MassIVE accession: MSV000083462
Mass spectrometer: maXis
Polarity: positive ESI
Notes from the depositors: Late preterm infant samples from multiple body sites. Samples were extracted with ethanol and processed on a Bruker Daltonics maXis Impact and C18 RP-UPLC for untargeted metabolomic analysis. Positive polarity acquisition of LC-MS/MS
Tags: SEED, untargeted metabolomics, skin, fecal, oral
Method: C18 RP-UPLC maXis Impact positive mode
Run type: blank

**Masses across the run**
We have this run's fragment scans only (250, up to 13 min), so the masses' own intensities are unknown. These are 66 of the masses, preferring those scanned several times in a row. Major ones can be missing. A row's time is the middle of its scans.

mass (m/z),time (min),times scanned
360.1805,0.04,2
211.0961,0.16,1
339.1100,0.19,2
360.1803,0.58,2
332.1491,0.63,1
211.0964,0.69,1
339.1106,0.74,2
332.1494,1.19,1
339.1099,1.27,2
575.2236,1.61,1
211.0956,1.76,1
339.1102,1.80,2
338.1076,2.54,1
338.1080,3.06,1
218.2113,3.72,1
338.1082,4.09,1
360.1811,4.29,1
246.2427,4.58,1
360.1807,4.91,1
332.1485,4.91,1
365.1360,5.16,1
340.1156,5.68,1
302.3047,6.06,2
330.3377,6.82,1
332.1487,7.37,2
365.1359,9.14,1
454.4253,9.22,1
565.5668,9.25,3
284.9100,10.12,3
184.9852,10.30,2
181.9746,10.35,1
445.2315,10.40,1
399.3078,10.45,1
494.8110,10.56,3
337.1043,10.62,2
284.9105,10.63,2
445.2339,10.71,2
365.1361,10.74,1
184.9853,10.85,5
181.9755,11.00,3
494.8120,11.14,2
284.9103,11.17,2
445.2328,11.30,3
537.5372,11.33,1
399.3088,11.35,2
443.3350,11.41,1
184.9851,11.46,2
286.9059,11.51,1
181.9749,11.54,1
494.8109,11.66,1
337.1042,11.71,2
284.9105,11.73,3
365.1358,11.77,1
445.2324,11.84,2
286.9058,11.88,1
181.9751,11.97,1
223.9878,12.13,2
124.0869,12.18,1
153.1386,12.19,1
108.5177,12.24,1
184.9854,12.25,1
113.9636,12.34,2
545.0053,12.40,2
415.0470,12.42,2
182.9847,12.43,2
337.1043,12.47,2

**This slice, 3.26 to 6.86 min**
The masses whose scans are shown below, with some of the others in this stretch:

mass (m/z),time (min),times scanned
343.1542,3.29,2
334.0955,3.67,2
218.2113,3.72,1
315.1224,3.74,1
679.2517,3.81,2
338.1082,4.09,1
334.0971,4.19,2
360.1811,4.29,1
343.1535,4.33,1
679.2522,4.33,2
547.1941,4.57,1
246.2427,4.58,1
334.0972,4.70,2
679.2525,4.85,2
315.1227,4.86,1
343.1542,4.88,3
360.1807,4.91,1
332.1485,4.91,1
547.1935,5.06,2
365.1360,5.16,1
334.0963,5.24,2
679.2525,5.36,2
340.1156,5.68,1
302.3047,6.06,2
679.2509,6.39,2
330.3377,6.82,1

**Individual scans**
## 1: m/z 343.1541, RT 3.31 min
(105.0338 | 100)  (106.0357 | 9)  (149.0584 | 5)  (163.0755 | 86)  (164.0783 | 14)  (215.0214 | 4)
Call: [M+H]+ of C20H22O5; best candidate, uncertain: Di(propylene glycol) dibenzoate, CC(COCC(C)OC(=O)c1ccccc1)OC(=O)c1ccccc1. Class: Benzene and substituted derivatives.
Peak assignments: 163.0755: C10H11O2+ | 149.0584: C9H9O2+ | 105.0338: C7H5O+
Chance of each structure for C20H22O5 [M+H]+: Di(propylene glycol) dibenzoate, CC(COCC(C)OC(=O)c1ccccc1)OC(=O)c1ccccc1 (60%) | 2-(2-benzoyloxypropoxy)propyl benzoate, CC(COC(=O)c1ccccc1)OCC(C)OC(=O)c1ccccc1 (11%) | 3-(3-benzoyloxypropoxy)propyl benzoate, O=C(OCCCOCCCOC(=O)c1ccccc1)c1ccccc1 (10%) | 2-(1-benzoyloxypropan-2-yloxy)propyl benzoate, CC(COC(=O)c1ccccc1)OC(C)COC(=O)c1ccccc1 (9%) | none of these (10%)

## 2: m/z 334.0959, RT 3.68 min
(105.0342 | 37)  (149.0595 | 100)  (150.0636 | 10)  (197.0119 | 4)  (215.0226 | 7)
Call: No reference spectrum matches. Formula candidates: C15H17N3O4P+ 0.10.

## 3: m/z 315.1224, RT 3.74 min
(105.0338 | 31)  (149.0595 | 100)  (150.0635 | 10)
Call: [M+H]+ of C18H18O5; best candidate, uncertain: Diethylene glycol dibenzoate, O=C(OCCOCCOC(=O)c1ccccc1)c1ccccc1.
Peak assignments: 149.0595: C9H9O2+ | 105.0338: C7H5O+
Chance of each structure for C18H18O5 [M+H]+: Diethylene glycol dibenzoate, O=C(OCCOCCOC(=O)c1ccccc1)c1ccccc1 (56%) | none of these (44%)

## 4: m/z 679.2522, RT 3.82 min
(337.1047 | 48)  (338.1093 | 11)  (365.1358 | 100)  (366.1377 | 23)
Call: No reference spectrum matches. Formula candidates: C40H39O10+ 0.15.

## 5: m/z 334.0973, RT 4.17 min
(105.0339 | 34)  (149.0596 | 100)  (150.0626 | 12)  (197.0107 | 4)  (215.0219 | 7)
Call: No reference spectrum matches. Formula: undetermined.

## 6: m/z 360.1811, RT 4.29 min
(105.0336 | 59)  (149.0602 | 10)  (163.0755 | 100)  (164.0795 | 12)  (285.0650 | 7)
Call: [M+NH4]+ of C20H22O5; best candidate, uncertain: Di(propylene glycol) dibenzoate, CC(COCC(C)OC(=O)c1ccccc1)OC(=O)c1ccccc1. Class: Benzene and substituted derivatives.
Peak assignments: 163.0755: C10H11O2+ | 149.0602: C9H9O2+ | 105.0336: C7H5O+
Chance of each structure for C20H22O5 [M+NH4]+: Di(propylene glycol) dibenzoate, CC(COCC(C)OC(=O)c1ccccc1)OC(=O)c1ccccc1 (63%) | 2-(2-benzoyloxypropoxy)propyl benzoate, CC(COC(=O)c1ccccc1)OCC(C)OC(=O)c1ccccc1 (14%) | 2-(1-benzoyloxypropan-2-yloxy)propyl benzoate, CC(COC(=O)c1ccccc1)OC(C)COC(=O)c1ccccc1 (6%) | 3-(3-benzoyloxypropoxy)propyl benzoate, O=C(OCCCOCCCOC(=O)c1ccccc1)c1ccccc1 (4%) | none of these (13%)

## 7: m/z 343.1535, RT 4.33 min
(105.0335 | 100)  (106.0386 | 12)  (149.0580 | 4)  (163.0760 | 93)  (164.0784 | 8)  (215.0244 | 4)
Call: [M+H]+ of C20H22O5; best candidate, uncertain: Di(propylene glycol) dibenzoate, CC(COCC(C)OC(=O)c1ccccc1)OC(=O)c1ccccc1. Class: Benzene and substituted derivatives.
Peak assignments: 163.0760: C10H11O2+ | 105.0335: C7H5O+
Chance of each structure for C20H22O5 [M+H]+: Di(propylene glycol) dibenzoate, CC(COCC(C)OC(=O)c1ccccc1)OC(=O)c1ccccc1 (60%) | 2-(2-benzoyloxypropoxy)propyl benzoate, CC(COC(=O)c1ccccc1)OCC(C)OC(=O)c1ccccc1 (11%) | 3-(3-benzoyloxypropoxy)propyl benzoate, O=C(OCCCOCCCOC(=O)c1ccccc1)c1ccccc1 (10%) | 2-(1-benzoyloxypropan-2-yloxy)propyl benzoate, CC(COC(=O)c1ccccc1)OC(C)COC(=O)c1ccccc1 (9%) | none of these (10%)

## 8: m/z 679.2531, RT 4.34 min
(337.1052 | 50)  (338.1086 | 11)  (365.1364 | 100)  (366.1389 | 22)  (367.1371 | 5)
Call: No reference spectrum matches. Formula candidates: C40H39O10+ 0.17.

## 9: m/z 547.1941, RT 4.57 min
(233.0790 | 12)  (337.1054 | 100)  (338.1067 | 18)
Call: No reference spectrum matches. Formula candidates: C26H31N2O11+ 0.09.

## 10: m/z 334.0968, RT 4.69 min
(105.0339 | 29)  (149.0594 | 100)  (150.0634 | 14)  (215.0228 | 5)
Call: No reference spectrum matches. Formula: undetermined.

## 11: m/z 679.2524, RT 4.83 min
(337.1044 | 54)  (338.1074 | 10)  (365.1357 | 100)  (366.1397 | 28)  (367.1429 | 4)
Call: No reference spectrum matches. Formula candidates: C40H39O10+ 0.16.

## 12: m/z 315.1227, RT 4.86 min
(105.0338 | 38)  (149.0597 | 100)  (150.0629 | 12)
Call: [M+H]+ of C18H18O5; best candidate, uncertain: Diethylene glycol dibenzoate, O=C(OCCOCCOC(=O)c1ccccc1)c1ccccc1.
Peak assignments: 149.0597: C9H9O2+ | 105.0338: C7H5O+
Chance of each structure for C18H18O5 [M+H]+: Diethylene glycol dibenzoate, O=C(OCCOCCOC(=O)c1ccccc1)c1ccccc1 (56%) | none of these (44%)

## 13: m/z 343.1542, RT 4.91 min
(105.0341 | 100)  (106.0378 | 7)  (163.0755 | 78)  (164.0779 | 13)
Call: [M+H]+ of C20H22O5; best candidate, uncertain: Di(propylene glycol) dibenzoate, CC(COCC(C)OC(=O)c1ccccc1)OC(=O)c1ccccc1. Class: Benzene and substituted derivatives.
Peak assignments: 163.0755: C10H11O2+ | 105.0341: C7H5O+
Chance of each structure for C20H22O5 [M+H]+: Di(propylene glycol) dibenzoate, CC(COCC(C)OC(=O)c1ccccc1)OC(=O)c1ccccc1 (60%) | 2-(2-benzoyloxypropoxy)propyl benzoate, CC(COC(=O)c1ccccc1)OCC(C)OC(=O)c1ccccc1 (11%) | 3-(3-benzoyloxypropoxy)propyl benzoate, O=C(OCCCOCCCOC(=O)c1ccccc1)c1ccccc1 (10%) | 2-(1-benzoyloxypropan-2-yloxy)propyl benzoate, CC(COC(=O)c1ccccc1)OC(C)COC(=O)c1ccccc1 (9%) | none of these (10%)

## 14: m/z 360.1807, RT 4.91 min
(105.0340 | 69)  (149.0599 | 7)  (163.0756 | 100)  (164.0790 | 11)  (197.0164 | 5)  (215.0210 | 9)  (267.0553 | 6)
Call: [M+NH4]+ of C20H22O5; best candidate, uncertain: Di(propylene glycol) dibenzoate, CC(COCC(C)OC(=O)c1ccccc1)OC(=O)c1ccccc1. Class: Benzene and substituted derivatives.
Peak assignments: 163.0756: C10H11O2+ | 149.0599: C9H9O2+ | 105.0340: C7H5O+
Chance of each structure for C20H22O5 [M+NH4]+: Di(propylene glycol) dibenzoate, CC(COCC(C)OC(=O)c1ccccc1)OC(=O)c1ccccc1 (62%) | 2-(2-benzoyloxypropoxy)propyl benzoate, CC(COC(=O)c1ccccc1)OCC(C)OC(=O)c1ccccc1 (14%) | 2-(1-benzoyloxypropan-2-yloxy)propyl benzoate, CC(COC(=O)c1ccccc1)OC(C)COC(=O)c1ccccc1 (6%) | 3-(3-benzoyloxypropoxy)propyl benzoate, O=C(OCCCOCCCOC(=O)c1ccccc1)c1ccccc1 (4%) | none of these (14%)

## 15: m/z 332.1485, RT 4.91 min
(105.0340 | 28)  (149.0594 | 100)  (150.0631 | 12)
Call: C18H18O5, seen as [M+NH4]+; assigned to Diethylene glycol dibenzoate, O=C(OCCOCCOC(=O)c1ccccc1)c1ccccc1. Class: Benzene and substituted derivatives.
Peak assignments: 149.0594: C9H9O2+ (*CCOC(=O)c1ccccc1) | 105.0340: C7H5O+ benzoyl
Chance of each structure for C18H18O5 [M+NH4]+: Diethylene glycol dibenzoate, O=C(OCCOCCOC(=O)c1ccccc1)c1ccccc1 (97%) | none of these (3%)

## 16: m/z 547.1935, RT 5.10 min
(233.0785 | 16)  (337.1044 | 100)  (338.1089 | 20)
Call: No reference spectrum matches. Formula candidates: C26H31N2O11+ 0.18.

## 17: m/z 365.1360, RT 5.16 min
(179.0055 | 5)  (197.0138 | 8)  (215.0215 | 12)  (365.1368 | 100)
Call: Ion formula probably C20H22NaO5+. This ion alone may not settle the call.

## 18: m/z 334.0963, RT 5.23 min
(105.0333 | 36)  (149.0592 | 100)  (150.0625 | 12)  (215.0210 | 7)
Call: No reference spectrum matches. Formula: undetermined.

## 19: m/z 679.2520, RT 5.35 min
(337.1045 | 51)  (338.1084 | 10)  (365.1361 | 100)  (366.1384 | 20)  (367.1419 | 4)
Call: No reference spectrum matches. Formula candidates: C40H39O10+ 0.14.

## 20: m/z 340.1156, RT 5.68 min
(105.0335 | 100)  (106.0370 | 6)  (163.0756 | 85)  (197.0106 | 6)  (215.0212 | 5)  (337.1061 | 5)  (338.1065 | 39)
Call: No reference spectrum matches. Formula candidates: C19H18NO5+ 0.18.

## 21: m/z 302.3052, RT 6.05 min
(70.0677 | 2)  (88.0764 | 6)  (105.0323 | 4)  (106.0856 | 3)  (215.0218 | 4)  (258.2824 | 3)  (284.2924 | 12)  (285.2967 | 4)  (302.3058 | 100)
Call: Ion formula C18H40NO2+; adduct and structure open.
Peak assignments: 302.3058: C18H40NO2+ precursor | 284.2924: C18H38NO+ (loss of H2O) | 258.2824: C16H36NO+ (loss of C2H4O)

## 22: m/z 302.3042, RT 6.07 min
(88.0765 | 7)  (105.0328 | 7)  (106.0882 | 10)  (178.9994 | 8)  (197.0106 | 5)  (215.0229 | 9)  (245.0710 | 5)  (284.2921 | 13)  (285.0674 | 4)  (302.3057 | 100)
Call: Ion formula probably C18H40NO2+.

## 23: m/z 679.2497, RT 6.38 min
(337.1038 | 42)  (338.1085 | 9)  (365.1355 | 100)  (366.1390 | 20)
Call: Ion C38H40NaO10+, likely [2M+Na]+ of C19H20O5; structure open. This ion alone may not settle the call.

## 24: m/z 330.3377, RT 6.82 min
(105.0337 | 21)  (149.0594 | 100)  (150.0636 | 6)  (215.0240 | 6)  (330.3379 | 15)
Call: Ion formula C20H44NO2+; adduct and structure open.

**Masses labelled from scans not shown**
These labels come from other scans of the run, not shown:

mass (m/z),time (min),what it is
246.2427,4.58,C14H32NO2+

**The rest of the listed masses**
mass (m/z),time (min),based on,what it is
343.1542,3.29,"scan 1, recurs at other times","tentatively Di(propylene glycol) dibenzoate, C20H22O5 [M+H]+, usually a lab contaminant (perhaps background, or a peak's tail)"
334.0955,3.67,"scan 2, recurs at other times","unassigned (perhaps background, or a peak's tail)"
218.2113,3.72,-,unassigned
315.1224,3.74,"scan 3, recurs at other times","tentatively Diethylene glycol dibenzoate, C18H18O5 [M+H]+, usually a lab contaminant (perhaps background, or a peak's tail)"
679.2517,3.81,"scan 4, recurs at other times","unassigned (perhaps background, or a peak's tail)"
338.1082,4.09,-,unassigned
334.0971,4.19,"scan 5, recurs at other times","unassigned (perhaps background, or a peak's tail)"
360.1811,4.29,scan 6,"tentatively Di(propylene glycol) dibenzoate, C20H22O5 [M+NH4]+, usually a lab contaminant"
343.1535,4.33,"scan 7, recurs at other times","tentatively Di(propylene glycol) dibenzoate, C20H22O5 [M+H]+, usually a lab contaminant (perhaps background, or a peak's tail)"
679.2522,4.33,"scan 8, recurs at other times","unassigned (perhaps background, or a peak's tail)"
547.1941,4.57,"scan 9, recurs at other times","unassigned (perhaps background, or a peak's tail)"
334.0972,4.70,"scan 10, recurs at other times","unassigned (perhaps background, or a peak's tail)"
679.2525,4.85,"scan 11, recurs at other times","unassigned (perhaps background, or a peak's tail)"
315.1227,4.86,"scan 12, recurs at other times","tentatively Diethylene glycol dibenzoate, C18H18O5 [M+H]+, usually a lab contaminant (perhaps background, or a peak's tail)"
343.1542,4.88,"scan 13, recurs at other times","tentatively Di(propylene glycol) dibenzoate, C20H22O5 [M+H]+, usually a lab contaminant (perhaps background, or a peak's tail)"
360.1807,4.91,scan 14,"tentatively Di(propylene glycol) dibenzoate, C20H22O5 [M+NH4]+, usually a lab contaminant"
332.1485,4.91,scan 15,"Diethylene glycol dibenzoate, C18H18O5 [M+NH4]+, usually a lab contaminant"
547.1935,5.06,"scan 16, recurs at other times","unassigned (perhaps background, or a peak's tail)"
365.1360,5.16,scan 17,tentatively C20H22NaO5+
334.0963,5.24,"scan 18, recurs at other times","unassigned (perhaps background, or a peak's tail)"
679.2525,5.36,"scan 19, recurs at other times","unassigned (perhaps background, or a peak's tail)"
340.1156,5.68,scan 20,unassigned
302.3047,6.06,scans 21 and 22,C18H40NO2+
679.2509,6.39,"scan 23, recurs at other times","probably C19H20O5 [2M+Na]+ (perhaps background, or a peak's tail)"
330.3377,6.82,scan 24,probably C20H44NO2+